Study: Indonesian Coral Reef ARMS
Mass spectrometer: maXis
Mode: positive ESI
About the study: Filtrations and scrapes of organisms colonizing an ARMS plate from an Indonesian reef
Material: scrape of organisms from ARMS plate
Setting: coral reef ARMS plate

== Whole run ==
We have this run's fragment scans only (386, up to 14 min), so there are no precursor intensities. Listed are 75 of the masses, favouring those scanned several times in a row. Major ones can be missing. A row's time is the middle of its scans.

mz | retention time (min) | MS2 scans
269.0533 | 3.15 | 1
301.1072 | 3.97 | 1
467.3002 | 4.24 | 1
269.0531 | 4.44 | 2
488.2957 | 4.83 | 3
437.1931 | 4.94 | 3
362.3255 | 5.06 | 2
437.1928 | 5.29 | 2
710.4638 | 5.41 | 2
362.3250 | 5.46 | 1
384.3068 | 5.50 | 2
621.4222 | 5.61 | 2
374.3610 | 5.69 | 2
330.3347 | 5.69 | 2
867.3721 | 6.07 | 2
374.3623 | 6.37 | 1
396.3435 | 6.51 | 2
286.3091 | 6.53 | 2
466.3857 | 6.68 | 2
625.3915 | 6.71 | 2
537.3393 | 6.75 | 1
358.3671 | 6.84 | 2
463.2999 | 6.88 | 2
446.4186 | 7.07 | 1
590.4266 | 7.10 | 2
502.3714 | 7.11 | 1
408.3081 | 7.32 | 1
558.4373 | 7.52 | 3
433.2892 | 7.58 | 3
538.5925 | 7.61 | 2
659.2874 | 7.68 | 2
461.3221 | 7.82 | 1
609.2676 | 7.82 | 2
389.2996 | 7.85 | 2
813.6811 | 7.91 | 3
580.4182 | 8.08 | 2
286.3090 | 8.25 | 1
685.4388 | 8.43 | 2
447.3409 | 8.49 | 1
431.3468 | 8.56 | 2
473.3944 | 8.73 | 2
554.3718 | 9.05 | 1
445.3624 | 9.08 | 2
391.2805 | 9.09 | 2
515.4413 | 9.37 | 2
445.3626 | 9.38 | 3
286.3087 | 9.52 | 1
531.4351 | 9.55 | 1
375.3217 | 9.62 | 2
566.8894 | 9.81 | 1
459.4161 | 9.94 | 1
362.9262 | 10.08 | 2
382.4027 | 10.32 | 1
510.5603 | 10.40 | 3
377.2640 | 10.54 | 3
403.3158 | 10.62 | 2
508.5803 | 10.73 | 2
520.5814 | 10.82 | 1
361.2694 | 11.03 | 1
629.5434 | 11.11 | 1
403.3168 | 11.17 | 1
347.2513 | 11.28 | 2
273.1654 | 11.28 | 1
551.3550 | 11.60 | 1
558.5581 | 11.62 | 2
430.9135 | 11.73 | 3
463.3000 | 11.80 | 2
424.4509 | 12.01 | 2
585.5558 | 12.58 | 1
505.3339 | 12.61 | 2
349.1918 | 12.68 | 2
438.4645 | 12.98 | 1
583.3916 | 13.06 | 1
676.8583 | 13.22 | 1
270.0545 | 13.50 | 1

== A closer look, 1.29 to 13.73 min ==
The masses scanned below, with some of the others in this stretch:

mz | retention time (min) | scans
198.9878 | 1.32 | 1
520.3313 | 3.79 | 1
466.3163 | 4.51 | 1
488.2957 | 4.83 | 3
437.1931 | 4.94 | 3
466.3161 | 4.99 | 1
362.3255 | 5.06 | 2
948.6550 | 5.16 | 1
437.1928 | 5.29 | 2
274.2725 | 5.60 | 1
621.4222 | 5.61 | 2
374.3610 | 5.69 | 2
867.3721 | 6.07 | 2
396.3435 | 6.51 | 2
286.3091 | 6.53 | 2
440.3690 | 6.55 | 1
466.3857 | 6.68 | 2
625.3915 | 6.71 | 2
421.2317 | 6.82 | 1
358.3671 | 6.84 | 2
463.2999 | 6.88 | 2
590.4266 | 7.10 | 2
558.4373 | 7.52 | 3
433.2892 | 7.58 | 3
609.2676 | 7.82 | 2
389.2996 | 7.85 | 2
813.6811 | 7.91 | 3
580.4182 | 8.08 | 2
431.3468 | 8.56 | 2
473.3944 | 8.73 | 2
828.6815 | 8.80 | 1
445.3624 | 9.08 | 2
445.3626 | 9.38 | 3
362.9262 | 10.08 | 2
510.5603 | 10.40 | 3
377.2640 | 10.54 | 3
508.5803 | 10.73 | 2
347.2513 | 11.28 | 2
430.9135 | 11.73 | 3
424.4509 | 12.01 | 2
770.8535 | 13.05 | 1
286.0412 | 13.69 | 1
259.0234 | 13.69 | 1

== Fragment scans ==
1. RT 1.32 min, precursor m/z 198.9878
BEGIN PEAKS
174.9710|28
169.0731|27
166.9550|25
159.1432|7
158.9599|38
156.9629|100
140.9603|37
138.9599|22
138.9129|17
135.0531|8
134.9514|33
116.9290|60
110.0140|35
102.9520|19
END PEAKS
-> Likely inorganic or metal-containing ion.

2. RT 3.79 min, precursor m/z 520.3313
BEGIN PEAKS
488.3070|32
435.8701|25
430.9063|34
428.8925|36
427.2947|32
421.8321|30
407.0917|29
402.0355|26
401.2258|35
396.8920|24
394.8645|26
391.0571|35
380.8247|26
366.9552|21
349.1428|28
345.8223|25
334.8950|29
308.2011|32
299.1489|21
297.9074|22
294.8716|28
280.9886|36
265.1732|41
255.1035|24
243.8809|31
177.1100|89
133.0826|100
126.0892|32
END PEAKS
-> Ion formula probably C22H50NO12+. Much of the strong signal is not assigned to this ion.

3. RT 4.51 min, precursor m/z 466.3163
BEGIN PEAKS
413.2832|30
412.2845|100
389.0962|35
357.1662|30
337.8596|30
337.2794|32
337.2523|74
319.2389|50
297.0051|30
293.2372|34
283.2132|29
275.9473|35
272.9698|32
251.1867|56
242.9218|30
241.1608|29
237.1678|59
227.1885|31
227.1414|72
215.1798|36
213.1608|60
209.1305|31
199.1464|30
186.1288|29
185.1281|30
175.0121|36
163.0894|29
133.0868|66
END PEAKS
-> The ion is C26H44NO6+. Class: Steroids and steroid derivatives.
Peak assignments:
186.1288 C13H16N+
199.1464 C15H19+
209.1305 C16H17+
215.1798 C16H23+
227.1414 C16H19O+
237.1678 C11H25O5+
241.1608 C17H21O+
251.1867 C12H27O5+
319.2389 C24H31+
337.2523 C24H33O+
412.2845 C26H38NO3+ loss of 3 H2O

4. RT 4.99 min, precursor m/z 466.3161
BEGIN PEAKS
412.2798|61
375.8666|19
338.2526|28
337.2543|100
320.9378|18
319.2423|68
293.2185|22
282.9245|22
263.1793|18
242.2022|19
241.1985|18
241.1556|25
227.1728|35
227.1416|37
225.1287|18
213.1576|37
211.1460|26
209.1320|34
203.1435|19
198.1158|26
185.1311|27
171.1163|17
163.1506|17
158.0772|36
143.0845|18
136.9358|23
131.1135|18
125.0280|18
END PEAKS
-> The ion is C26H44NO6+. Class: Steroids and steroid derivatives.
Peak assignments:
143.0845 C11H11+
171.1163 C13H15+
185.1311 C14H17+
203.1435 C14H19O+
209.1320 C16H17+
225.1287 C16H17O+
227.1416 C16H19O+
319.2423 C24H31+
337.2543 C24H33O+
338.2526 C16H36NO6+

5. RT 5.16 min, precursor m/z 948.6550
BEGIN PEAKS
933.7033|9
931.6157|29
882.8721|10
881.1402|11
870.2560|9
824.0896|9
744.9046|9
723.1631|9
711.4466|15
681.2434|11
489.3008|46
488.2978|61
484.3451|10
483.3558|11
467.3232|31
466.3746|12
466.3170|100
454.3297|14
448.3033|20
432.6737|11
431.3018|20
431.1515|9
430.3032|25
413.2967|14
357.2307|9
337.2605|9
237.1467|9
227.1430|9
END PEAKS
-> Tentatively glycocholic acid, CC(CCC(=O)NCC(=O)O)C1CCC2C3C(O)CC4CC(O)CCC4(C)C3CC(O)C12C or a related isomer (C26H43NO6, [2M+NH4]+). Another ion of the same compound would help confirm this.
Peak assignments:
227.1430 C16H19O+
413.2967 C29H37N2+
466.3170 C26H44NO6+
711.4466 C37H63N2O11+

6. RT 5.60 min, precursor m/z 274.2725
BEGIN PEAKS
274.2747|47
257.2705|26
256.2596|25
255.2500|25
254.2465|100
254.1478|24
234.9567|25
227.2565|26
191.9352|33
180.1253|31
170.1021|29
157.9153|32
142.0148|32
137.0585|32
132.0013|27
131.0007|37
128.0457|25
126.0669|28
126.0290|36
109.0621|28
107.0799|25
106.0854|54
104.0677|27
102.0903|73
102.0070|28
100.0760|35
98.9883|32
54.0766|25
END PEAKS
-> Ion formula probably C16H36NO2+. Much of the strong signal is not assigned to this ion.

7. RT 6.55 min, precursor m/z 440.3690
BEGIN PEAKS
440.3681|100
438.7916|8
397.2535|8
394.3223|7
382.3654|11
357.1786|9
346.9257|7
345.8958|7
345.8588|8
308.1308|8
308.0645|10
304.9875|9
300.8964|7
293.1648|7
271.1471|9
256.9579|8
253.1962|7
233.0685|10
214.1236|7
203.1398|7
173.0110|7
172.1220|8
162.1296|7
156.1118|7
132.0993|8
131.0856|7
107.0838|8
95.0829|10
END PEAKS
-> Ion formula probably C24H51NNaO4+. Another ion of the same compound would help confirm this.

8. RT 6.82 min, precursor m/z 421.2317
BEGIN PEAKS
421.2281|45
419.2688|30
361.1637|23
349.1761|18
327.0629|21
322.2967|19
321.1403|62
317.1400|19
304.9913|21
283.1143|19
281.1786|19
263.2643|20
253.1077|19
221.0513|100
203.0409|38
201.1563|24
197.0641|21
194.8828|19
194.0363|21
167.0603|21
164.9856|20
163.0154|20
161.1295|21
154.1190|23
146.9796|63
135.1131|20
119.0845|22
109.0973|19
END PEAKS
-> Ion formula probably C18H39NaO7P+. Much of the strong signal is not assigned to this ion.

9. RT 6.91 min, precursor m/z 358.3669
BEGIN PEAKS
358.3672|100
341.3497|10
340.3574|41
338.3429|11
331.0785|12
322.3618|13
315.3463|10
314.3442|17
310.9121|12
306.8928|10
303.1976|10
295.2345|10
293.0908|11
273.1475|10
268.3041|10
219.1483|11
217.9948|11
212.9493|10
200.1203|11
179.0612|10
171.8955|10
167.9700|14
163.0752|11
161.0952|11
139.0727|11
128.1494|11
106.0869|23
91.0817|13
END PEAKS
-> Ion formula probably C22H48NO2+.

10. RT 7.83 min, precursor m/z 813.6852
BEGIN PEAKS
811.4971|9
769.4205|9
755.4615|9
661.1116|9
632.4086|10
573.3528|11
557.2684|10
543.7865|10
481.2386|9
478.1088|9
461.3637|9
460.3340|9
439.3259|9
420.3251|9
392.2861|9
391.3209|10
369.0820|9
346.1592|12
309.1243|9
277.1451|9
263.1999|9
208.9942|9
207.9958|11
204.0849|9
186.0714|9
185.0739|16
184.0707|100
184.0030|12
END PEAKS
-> Ion formula probably C47H94N2O6P+.

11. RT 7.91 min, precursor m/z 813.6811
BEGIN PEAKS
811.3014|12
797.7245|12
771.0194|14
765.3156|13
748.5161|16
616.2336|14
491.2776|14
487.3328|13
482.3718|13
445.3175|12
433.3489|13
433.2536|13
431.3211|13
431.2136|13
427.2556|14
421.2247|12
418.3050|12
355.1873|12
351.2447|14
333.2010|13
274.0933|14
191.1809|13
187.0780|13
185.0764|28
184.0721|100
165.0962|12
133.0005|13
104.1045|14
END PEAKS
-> Tentatively the lipid SM 42:2;O2 (C47H93N2O6P, [M+H]+).

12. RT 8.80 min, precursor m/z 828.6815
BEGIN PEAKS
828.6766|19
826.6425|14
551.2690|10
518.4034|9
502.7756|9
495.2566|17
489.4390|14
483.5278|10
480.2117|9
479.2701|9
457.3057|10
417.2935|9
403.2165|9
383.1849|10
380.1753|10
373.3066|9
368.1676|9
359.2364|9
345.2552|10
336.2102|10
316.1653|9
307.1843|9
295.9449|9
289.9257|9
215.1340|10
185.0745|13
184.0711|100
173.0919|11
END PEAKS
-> Ion formula probably C48H95NO7P+.

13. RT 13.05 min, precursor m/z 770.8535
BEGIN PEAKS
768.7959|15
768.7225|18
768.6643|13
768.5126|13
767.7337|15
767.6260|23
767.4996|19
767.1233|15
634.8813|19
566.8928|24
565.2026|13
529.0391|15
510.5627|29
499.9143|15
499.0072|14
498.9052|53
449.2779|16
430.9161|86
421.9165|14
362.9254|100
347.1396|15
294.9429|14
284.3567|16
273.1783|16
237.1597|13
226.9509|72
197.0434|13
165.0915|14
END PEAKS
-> Likely salt cluster ion. A better scan would help confirm this.

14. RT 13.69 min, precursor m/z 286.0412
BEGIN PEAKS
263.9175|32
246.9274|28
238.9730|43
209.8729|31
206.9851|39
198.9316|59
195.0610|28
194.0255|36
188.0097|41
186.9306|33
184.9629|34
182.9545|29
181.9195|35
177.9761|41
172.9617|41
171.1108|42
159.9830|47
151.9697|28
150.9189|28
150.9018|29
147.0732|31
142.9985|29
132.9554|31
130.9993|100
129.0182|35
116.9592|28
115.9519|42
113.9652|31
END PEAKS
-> Likely inorganic or metal-containing ion.

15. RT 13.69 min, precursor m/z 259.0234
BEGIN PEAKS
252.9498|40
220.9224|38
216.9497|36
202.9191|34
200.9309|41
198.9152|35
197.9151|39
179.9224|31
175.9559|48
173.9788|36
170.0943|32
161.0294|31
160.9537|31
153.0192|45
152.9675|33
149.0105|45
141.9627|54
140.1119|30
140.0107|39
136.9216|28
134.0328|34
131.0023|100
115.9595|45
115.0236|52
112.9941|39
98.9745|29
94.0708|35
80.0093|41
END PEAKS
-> Likely inorganic or metal-containing ion.

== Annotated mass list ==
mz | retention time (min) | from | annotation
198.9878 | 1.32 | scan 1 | probably an inorganic or metal-containing ion
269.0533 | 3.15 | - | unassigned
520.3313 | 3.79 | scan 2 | tentatively C22H50NO12+ (the spectrum may be mixed)
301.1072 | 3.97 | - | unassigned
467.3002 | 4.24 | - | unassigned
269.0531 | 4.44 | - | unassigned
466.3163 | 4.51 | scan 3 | C26H44NO6+
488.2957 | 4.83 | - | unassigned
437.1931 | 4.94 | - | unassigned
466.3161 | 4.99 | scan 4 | C26H44NO6+
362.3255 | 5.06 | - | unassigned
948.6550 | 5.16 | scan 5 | tentatively glycocholic acid or an isomer, C26H43NO6 [2M+NH4]+
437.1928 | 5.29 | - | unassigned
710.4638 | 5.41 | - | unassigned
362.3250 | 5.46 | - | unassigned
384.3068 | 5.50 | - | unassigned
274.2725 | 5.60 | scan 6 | tentatively C16H36NO2+ (the spectrum may be mixed)
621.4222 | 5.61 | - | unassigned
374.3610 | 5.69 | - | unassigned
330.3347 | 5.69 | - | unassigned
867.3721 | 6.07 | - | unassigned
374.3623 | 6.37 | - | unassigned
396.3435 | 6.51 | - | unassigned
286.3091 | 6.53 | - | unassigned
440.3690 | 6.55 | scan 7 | tentatively C24H51NNaO4+
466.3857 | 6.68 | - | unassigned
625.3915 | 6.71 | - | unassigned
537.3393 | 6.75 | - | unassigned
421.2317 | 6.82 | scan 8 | tentatively C18H39NaO7P+ (the spectrum may be mixed)
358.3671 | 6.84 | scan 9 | tentatively C22H48NO2+
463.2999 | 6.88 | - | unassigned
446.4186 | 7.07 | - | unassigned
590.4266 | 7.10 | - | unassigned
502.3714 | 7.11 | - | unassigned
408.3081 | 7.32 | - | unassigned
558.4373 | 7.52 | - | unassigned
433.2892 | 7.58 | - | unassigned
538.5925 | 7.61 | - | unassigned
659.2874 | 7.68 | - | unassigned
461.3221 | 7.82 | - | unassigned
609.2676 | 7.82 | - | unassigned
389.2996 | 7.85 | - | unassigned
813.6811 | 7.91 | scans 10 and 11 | tentatively SM 42:2;O2, C47H93N2O6P [M+H]+
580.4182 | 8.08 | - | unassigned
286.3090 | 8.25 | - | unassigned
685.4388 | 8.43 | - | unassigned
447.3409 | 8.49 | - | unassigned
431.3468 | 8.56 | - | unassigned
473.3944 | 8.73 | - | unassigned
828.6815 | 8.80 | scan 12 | tentatively C48H95NO7P+
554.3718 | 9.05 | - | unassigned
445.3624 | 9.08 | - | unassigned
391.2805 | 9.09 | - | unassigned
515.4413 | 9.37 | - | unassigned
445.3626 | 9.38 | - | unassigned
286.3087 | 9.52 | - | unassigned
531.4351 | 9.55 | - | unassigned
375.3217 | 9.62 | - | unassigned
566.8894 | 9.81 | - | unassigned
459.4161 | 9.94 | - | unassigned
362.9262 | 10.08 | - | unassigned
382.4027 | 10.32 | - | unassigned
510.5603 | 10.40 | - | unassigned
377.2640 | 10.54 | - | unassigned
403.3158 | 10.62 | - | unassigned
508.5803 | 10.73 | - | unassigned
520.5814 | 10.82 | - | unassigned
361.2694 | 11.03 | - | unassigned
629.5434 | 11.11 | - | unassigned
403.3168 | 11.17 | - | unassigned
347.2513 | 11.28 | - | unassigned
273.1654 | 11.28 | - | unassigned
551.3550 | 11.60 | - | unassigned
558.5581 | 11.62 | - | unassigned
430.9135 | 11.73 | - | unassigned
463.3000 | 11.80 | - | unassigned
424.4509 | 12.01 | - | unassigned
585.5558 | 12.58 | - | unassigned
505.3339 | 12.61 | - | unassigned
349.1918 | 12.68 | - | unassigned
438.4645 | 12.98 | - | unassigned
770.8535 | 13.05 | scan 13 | probably a salt cluster ion
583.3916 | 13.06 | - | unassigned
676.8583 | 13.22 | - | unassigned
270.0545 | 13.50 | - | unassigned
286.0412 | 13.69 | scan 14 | probably an inorganic or metal-containing ion
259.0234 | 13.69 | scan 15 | probably an inorganic or metal-containing ion